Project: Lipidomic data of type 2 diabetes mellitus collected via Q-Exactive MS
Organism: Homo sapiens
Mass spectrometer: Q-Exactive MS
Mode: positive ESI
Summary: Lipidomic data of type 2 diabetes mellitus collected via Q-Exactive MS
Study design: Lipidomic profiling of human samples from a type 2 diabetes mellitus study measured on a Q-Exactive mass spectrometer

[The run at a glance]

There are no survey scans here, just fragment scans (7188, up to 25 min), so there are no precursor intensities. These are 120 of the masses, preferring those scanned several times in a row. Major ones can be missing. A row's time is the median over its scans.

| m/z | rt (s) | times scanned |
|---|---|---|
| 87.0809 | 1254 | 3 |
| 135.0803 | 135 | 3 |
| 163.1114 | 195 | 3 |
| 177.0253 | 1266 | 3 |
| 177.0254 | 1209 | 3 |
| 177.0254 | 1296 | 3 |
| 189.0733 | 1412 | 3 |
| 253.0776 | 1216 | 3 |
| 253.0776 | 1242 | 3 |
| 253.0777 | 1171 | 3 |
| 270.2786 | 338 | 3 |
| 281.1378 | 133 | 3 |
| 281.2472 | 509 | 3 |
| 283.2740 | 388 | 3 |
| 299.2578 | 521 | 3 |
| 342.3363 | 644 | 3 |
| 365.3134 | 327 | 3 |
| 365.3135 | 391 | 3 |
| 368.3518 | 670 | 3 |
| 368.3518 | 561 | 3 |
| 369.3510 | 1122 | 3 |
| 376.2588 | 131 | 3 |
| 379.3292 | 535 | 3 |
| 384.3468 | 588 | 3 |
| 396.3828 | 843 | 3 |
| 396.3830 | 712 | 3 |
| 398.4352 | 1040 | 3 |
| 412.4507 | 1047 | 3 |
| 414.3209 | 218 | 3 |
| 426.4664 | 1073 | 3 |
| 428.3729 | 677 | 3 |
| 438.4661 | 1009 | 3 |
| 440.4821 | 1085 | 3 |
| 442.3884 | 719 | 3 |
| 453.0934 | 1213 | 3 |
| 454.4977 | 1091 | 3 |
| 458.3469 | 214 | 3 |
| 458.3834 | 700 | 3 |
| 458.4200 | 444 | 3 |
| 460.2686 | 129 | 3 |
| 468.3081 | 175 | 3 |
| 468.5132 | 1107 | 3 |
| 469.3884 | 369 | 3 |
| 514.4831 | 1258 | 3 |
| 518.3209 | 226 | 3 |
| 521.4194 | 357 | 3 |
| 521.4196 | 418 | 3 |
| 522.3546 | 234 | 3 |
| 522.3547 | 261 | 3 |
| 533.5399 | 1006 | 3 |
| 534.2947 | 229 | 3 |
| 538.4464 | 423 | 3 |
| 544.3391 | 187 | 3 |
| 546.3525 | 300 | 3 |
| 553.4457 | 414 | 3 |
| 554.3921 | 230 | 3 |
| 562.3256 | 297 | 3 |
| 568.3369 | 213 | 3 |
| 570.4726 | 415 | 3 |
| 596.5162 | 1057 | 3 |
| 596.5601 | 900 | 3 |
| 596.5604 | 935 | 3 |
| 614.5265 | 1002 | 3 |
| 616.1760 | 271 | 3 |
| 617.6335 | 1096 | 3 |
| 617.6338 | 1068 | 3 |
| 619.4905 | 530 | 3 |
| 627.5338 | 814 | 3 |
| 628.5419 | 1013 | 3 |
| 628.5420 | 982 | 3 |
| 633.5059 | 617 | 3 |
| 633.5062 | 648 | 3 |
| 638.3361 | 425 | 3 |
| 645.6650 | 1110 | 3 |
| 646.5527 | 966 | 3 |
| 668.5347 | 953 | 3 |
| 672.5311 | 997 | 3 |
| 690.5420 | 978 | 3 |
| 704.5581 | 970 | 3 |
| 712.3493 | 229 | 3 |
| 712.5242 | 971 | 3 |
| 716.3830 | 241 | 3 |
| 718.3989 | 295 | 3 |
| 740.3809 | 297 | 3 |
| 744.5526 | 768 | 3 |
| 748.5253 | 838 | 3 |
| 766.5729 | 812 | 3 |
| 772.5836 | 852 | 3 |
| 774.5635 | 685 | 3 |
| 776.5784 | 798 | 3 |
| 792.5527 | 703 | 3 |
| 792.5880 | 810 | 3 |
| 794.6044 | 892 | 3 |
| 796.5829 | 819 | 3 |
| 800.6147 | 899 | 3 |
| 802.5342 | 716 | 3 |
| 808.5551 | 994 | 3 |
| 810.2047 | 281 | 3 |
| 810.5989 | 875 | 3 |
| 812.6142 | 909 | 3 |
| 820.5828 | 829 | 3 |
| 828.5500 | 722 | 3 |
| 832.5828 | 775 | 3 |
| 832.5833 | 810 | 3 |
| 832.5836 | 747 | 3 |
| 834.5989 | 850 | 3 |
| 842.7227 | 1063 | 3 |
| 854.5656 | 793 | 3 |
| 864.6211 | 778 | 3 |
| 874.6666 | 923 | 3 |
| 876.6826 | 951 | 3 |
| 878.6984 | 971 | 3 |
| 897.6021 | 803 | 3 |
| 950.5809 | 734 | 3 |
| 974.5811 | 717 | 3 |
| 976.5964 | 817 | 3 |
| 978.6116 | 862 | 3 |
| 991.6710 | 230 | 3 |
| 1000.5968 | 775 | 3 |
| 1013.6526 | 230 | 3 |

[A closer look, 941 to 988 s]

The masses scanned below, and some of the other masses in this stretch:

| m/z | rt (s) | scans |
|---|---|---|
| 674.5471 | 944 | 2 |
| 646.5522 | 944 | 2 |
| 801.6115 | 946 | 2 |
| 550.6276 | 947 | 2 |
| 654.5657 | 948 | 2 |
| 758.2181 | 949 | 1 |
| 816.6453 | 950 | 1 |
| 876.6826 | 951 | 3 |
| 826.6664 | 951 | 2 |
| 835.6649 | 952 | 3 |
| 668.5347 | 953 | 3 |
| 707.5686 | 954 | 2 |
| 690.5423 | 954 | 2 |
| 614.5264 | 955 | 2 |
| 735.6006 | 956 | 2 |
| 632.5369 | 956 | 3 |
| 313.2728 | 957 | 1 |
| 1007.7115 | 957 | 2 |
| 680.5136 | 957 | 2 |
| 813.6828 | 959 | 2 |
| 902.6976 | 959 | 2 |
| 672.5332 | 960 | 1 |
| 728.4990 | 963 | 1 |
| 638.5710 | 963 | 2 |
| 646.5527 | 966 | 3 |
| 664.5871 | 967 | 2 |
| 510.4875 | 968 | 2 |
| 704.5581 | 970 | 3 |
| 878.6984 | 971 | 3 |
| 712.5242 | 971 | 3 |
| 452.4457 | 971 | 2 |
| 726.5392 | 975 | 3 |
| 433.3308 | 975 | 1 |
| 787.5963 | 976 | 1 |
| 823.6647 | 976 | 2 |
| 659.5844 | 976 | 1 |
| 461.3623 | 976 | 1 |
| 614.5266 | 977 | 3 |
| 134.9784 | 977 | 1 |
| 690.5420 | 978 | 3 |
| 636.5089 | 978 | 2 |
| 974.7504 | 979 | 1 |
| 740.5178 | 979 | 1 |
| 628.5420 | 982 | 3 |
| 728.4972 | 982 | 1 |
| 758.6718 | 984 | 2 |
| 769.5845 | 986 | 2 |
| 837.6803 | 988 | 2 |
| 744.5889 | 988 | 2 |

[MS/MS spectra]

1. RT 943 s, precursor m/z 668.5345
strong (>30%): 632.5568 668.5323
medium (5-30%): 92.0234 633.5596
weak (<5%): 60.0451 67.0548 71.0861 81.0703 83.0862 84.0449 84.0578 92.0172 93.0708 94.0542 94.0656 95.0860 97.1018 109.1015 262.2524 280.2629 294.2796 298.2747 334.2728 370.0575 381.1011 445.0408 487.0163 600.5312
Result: Reads as inorganic or metal-containing ion. This scan alone may not settle the call.

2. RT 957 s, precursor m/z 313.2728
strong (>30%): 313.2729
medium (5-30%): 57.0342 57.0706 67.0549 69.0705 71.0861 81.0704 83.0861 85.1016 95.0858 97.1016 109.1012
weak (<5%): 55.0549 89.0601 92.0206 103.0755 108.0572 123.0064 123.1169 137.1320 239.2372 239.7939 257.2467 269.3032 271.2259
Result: Probably MG 16:0, C19H38O4, as [M+H-H2O]+.
Fragment ions: m/z 313.2729 precursor; m/z 239.2372 C16H31O+ loss of C3H6O2; m/z 123.1169 C9H15+; m/z 109.1012 C8H13+; m/z 103.0755 C5H11O2+; m/z 97.1016 C7H13+; m/z 95.0858 C7H11+; m/z 85.1016 C6H13+; m/z 83.0861 C6H11+; m/z 81.0704 C6H9+; m/z 71.0861 C5H11+; m/z 69.0705 C5H9+; m/z 67.0549 C5H7+; m/z 57.0706 C4H9+; m/z 57.0342 C3H5O+; m/z 55.0549 C4H7+

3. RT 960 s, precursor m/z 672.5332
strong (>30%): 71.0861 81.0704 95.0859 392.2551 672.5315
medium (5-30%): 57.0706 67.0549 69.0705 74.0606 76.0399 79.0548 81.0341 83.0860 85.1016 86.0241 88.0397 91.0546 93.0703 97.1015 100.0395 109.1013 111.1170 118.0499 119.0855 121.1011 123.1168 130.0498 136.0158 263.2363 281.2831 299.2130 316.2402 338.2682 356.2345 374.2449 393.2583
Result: Low-mass fragments fit 130.0498 C5H8NO3+, 123.1168 C9H15+, 121.1011 C9H13+, 119.0855 C9H11+, 118.0499 C4H8NO3+, 111.1170 C8H15+, 109.1013 C8H13+, 100.0395 C4H6NO2+, 97.1015 C7H13+, 95.0859 C7H11+, 93.0703 C7H9+, 91.0546 C7H7+, 88.0397 C3H6NO2+, 86.0241 C3H4NO2+, 85.1016 C6H13+, 83.0860 C6H11+, 81.0704 C6H9+, 81.0341 C5H5O+, 79.0548 C6H7+, 76.0399 C2H6NO2+, 74.0606 C3H8NO+, 71.0861 C5H11+, 69.0705 C5H9+.

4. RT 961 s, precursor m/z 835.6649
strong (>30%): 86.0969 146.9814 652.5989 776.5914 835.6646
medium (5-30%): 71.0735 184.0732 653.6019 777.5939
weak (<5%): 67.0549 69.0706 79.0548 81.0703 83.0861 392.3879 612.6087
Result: The ion is C47H93N2NaO6P+.

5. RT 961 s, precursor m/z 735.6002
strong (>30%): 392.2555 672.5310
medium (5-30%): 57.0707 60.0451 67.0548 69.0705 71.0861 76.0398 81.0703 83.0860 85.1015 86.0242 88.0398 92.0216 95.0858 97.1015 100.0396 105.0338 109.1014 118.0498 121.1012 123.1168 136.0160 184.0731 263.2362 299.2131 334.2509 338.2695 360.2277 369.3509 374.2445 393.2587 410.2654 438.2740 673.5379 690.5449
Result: Low-mass fragments fit 123.1168 C9H15+, 121.1012 C9H13+, 118.0498 C4H8NO3+, 109.1014 C8H13+, 100.0396 C4H6NO2+, 97.1015 C7H13+, 95.0858 C7H11+, 88.0398 C3H6NO2+, 86.0242 C3H4NO2+, 85.1015 C6H13+, 83.0860 C6H11+, 81.0703 C6H9+, 76.0398 C2H6NO2+, 71.0861 C5H11+, 69.0705 C5H9+, 67.0548 C5H7+.

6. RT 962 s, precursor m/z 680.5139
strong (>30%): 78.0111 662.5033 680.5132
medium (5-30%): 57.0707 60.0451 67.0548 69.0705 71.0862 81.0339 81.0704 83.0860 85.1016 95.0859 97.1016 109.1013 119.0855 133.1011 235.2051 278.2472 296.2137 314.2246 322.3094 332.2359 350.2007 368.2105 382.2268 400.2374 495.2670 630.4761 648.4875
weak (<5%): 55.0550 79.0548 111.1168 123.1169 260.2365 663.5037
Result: Low-mass fragments fit 133.1011 C10H13+, 123.1169 C9H15+, 119.0855 C9H11+, 111.1168 C8H15+, 109.1013 C8H13+, 97.1016 C7H13+, 95.0859 C7H11+, 85.1016 C6H13+, 83.0860 C6H11+, 81.0704 C6H9+, 81.0339 C5H5O+, 79.0548 C6H7+, 69.0705 C5H9+, 67.0548 C5H7+.

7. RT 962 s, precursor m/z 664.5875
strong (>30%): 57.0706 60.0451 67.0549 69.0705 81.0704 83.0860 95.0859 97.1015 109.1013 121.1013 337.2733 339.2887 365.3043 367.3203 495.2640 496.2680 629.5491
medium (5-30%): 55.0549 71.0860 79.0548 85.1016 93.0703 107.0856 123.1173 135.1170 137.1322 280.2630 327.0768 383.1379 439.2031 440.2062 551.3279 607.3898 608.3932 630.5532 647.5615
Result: The ion is C41H78NO5+. Likely class: Glycerolipids.
Fragment ions: m/z 647.5615 C41H75O5+ loss of NH3; m/z 367.3203 C23H43O3+; m/z 337.2733 C21H37O3+; m/z 137.1322 C10H17+; m/z 135.1170 C10H15+; m/z 123.1173 C9H15+; m/z 121.1013 C9H13+; m/z 109.1013 C8H13+; m/z 107.0856 C8H11+; m/z 97.1015 C7H13+; m/z 95.0859 C7H11+; m/z 93.0703 C7H9+; m/z 85.1016 C6H13+; m/z 83.0860 C6H11+; m/z 81.0704 C6H9+; m/z 79.0548 C6H7+; m/z 71.0860 C5H11+; m/z 69.0705 C5H9+; m/z 67.0549 C5H7+; m/z 57.0706 C4H9+; m/z 55.0549 C4H7+

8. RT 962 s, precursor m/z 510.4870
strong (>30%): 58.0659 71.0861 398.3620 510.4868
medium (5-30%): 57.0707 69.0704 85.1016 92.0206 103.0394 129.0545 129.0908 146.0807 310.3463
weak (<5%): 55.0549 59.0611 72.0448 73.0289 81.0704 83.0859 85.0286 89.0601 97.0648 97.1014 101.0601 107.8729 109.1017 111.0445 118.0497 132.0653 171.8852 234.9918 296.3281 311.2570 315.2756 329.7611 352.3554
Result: Tentative composition C32H64NO3+. Another ion of the same compound would help confirm this.
Fragment ions: m/z 510.4868 precursor; m/z 146.0807 C6H12NO3+; m/z 132.0653 C5H10NO3+; m/z 129.0908 C7H13O2+; m/z 129.0545 C6H9O3+; m/z 118.0497 C4H8NO3+; m/z 111.0445 C6H7O2+; m/z 103.0394 C4H7O3+; m/z 101.0601 C5H9O2+; m/z 97.0648 C6H9O+; m/z 85.1016 C6H13+; m/z 83.0859 C6H11+; m/z 81.0704 C6H9+; m/z 73.0289 C3H5O2+; m/z 72.0448 C3H6NO+; m/z 71.0861 C5H11+; m/z 69.0704 C5H9+; m/z 58.0659 C3H8N+; m/z 57.0707 C4H9+

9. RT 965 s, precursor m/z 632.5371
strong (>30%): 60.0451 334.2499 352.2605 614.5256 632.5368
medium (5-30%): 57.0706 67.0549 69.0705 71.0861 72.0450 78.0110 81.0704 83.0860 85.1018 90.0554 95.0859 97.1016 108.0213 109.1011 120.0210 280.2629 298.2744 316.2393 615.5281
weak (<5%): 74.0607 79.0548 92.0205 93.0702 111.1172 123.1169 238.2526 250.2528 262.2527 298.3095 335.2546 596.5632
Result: Low-mass fragments fit 123.1169 C9H15+, 111.1172 C8H15+, 109.1011 C8H13+, 97.1016 C7H13+, 95.0859 C7H11+, 93.0702 C7H9+, 90.0554 C3H8NO2+, 85.1018 C6H13+, 83.0860 C6H11+, 81.0704 C6H9+, 79.0548 C6H7+, 74.0607 C3H8NO+, 72.0450 C3H6NO+, 71.0861 C5H11+.

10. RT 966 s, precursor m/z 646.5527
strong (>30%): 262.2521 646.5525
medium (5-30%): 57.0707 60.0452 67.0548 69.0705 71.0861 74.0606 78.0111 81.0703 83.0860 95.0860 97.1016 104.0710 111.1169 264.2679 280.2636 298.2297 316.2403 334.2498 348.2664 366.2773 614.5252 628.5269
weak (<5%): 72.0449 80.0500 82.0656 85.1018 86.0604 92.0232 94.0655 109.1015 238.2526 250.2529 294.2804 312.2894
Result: Low-mass fragments fit 111.1169 C8H15+, 109.1015 C8H13+, 104.0710 C4H10NO2+, 97.1016 C7H13+, 95.0860 C7H11+, 94.0655 C6H8N+, 86.0604 C4H8NO+, 85.1018 C6H13+, 83.0860 C6H11+, 82.0656 C5H8N+, 81.0703 C6H9+, 80.0500 C5H6N+, 74.0606 C3H8NO+, 72.0449 C3H6NO+, 71.0861 C5H11+, 69.0705 C5H9+, 67.0548 C5H7+.

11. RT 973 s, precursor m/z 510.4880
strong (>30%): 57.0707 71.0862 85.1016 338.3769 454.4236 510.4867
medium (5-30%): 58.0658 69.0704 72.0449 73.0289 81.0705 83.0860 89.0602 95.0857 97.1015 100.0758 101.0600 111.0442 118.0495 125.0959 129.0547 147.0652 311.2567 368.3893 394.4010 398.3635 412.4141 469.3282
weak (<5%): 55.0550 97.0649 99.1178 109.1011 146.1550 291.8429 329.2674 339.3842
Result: Tentative composition C32H64NO3+. Another ion of the same compound would help confirm this.
Fragment ions: m/z 510.4867 precursor; m/z 398.3635 C24H48NO3+; m/z 368.3893 C24H50NO+; m/z 146.1550 C8H20NO+; m/z 129.0547 C6H9O3+; m/z 125.0959 C8H13O+; m/z 118.0495 C4H8NO3+; m/z 111.0442 C6H7O2+; m/z 109.1011 C8H13+; m/z 101.0600 C5H9O2+; m/z 100.0758 C5H10NO+; m/z 99.1178 C7H15+; m/z 97.1015 C7H13+; m/z 97.0649 C6H9O+; m/z 95.0857 C7H11+; m/z 85.1016 C6H13+; m/z 83.0860 C6H11+; m/z 81.0705 C6H9+; m/z 73.0289 C3H5O2+; m/z 72.0449 C3H6NO+; m/z 71.0862 C5H11+; m/z 69.0704 C5H9+; m/z 58.0658 C3H8N+; m/z 57.0707 C4H9+; m/z 55.0550 C4H7+

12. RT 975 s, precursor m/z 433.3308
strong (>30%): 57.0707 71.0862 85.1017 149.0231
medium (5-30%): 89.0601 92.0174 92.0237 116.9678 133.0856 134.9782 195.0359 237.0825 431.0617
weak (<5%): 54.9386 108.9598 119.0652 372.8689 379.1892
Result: Tentatively CCCCCCCCCCOC(=O)c1ccccc1C(=O)OCCC(C)CC(C)(C)C or a related isomer (C27H44O4, [M+H]+). Likely class: Benzene and substituted derivatives.
Fragment ions: m/z 149.0231 C8H5O3+; m/z 85.1017 C6H13+; m/z 71.0862 C5H11+; m/z 57.0707 C4H9+

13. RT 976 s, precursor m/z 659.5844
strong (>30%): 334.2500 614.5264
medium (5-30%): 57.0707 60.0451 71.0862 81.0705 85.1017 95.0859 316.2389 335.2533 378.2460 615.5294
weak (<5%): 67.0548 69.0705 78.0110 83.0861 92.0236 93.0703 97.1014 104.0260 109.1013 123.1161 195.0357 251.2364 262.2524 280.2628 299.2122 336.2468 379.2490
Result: Low-mass fragments fit 95.0859 C7H11+, 85.1017 C6H13+, 81.0705 C6H9+, 71.0862 C5H11+.

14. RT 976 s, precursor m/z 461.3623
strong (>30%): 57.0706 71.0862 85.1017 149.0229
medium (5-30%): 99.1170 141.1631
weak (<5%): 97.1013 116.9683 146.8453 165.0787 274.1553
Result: Tentatively CC(C)CCCCCCCCOC(=O)c1ccccc1C(=O)OCCCCCCCC(C)C or a related isomer (C29H48O4, [M+H]+). Likely class: Benzene and substituted derivatives.
Fragment ions: m/z 149.0229 C8H5O3+; m/z 141.1631 C10H21+; m/z 99.1170 C7H15+; m/z 85.1017 C6H13+; m/z 71.0862 C5H11+; m/z 57.0706 C4H9+
Ranked candidates for C29H48O4 [M+H]+: 0.16 CC(C)CCCCCCCCOC(=O)c1ccccc1C(=O)OCCCCCCCC(C)C; 0.08 1-O-decyl 2-O-undecyl benzene-1,2-dicarboxylate, CCCCCCCCCCCOC(=O)c1ccccc1C(=O)OCCCCCCCCCC; 0.05 CC(C)CCCCCCCCCCOC(=O)c1ccccc1C(=O)OCCCCCC(C)C; 0.04 1-O-decyl 2-O-(9-methyldecyl) benzene-1,2-dicarboxylate, CCCCCCCCCCOC(=O)c1ccccc1C(=O)OCCCCCCCCC(C)C; 0.03 2-O-(8-methylnonyl) 1-O-undecyl benzene-1,2-dicarboxylate, CCCCCCCCCCCOC(=O)c1ccccc1C(=O)OCCCCCCCC(C)C; 0.64 not listed

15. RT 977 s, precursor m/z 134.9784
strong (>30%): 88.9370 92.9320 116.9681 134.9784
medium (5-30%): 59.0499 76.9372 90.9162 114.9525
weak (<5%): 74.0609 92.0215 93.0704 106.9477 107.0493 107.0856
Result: Reads as inorganic or metal-containing ion.

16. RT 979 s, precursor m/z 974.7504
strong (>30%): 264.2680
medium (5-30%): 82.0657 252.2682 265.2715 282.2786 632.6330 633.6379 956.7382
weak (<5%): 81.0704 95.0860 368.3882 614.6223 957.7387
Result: The ion is C54H104NO13+.

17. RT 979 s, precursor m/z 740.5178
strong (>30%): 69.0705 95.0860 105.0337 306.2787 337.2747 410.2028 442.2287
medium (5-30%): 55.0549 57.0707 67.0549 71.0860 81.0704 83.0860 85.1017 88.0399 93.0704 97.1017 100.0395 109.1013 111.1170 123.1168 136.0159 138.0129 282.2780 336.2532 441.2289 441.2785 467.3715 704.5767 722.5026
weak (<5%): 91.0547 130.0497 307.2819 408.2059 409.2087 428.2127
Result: Low-mass fragments fit 123.1168 C9H15+, 111.1170 C8H15+, 109.1013 C8H13+, 100.0395 C4H6NO2+, 97.1017 C7H13+, 95.0860 C7H11+, 93.0704 C7H9+, 88.0399 C3H6NO2+, 85.1017 C6H13+, 83.0860 C6H11+, 81.0704 C6H9+, 71.0860 C5H11+, 69.0705 C5H9+.

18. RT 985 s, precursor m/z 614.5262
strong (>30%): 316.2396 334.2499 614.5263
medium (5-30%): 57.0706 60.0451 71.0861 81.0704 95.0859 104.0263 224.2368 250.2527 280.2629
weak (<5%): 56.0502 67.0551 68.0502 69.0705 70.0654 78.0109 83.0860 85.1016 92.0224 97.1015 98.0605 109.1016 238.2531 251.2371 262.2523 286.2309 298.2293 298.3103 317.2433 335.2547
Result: Tentative composition C38H73KNO2+. Another ion of the same compound would help confirm this.

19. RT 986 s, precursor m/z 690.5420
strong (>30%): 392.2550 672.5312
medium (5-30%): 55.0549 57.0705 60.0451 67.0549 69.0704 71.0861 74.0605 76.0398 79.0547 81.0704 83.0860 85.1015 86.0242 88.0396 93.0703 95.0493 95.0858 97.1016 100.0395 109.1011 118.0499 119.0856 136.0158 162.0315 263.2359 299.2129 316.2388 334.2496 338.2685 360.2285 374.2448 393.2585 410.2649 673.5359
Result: Low-mass fragments fit 119.0856 C9H11+, 118.0499 C4H8NO3+, 109.1011 C8H13+, 100.0395 C4H6NO2+, 97.1016 C7H13+, 95.0858 C7H11+, 95.0493 C6H7O+, 93.0703 C7H9+, 88.0396 C3H6NO2+, 86.0242 C3H4NO2+, 85.1015 C6H13+, 83.0860 C6H11+, 81.0704 C6H9+, 79.0547 C6H7+, 76.0398 C2H6NO2+, 74.0605 C3H8NO+, 71.0861 C5H11+, 69.0704 C5H9+.

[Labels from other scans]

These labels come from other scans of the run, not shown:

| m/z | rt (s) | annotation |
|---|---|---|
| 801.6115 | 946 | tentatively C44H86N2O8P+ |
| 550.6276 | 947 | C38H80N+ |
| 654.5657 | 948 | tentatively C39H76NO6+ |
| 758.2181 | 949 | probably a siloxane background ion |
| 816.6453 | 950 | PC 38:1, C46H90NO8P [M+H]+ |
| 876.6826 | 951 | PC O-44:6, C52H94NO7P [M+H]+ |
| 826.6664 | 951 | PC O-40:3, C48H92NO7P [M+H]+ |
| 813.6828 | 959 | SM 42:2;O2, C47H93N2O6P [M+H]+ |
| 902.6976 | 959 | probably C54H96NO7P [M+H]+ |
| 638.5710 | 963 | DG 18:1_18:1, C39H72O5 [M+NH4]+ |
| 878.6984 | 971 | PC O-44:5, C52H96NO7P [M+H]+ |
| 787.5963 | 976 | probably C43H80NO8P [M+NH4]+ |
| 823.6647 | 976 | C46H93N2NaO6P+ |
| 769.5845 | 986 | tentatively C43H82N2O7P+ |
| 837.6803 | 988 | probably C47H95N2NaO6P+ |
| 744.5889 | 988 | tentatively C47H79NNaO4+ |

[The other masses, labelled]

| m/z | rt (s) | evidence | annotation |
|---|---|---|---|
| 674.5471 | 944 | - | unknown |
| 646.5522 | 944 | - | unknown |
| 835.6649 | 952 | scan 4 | probably C47H93N2NaO6P+ |
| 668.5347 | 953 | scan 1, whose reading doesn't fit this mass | unknown |
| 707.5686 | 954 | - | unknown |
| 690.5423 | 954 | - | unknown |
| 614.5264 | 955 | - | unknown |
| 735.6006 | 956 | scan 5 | unknown |
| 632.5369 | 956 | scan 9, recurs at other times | unknown (perhaps background, or a peak's tail) |
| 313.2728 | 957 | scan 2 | likely MG 16:0, C19H38O4 [M+H-H2O]+ |
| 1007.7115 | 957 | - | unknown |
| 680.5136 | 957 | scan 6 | unknown |
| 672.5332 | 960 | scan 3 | unknown |
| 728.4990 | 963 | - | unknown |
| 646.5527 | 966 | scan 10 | unknown |
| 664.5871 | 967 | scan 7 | C41H78NO5+ |
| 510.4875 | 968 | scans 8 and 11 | tentatively C32H64NO3+ |
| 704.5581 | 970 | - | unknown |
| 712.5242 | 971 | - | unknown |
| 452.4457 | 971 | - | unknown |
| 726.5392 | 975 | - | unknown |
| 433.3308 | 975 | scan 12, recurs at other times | tentatively CCCCCCCCCCOC(=O)c1ccccc1C(=O)OCCC(C)CC(C)(C)C or an isomer, C27H44O4 [M+H]+, usually a lab contaminant (perhaps background, or a peak's tail) |
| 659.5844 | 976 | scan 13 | unknown |
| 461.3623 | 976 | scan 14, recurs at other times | tentatively CC(C)CCCCCCCCOC(=O)c1ccccc1C(=O)OCCCCCCCC(C)C or an isomer, C29H48O4 [M+H]+, usually a lab contaminant (perhaps background, or a peak's tail) |
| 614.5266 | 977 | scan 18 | tentatively C38H73KNO2+ |
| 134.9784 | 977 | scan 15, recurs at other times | probably an inorganic or metal-containing ion (perhaps background, or a peak's tail) |
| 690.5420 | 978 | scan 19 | unknown |
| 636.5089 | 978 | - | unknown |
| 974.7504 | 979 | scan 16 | probably C54H104NO13+ |
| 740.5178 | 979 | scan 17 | unknown |
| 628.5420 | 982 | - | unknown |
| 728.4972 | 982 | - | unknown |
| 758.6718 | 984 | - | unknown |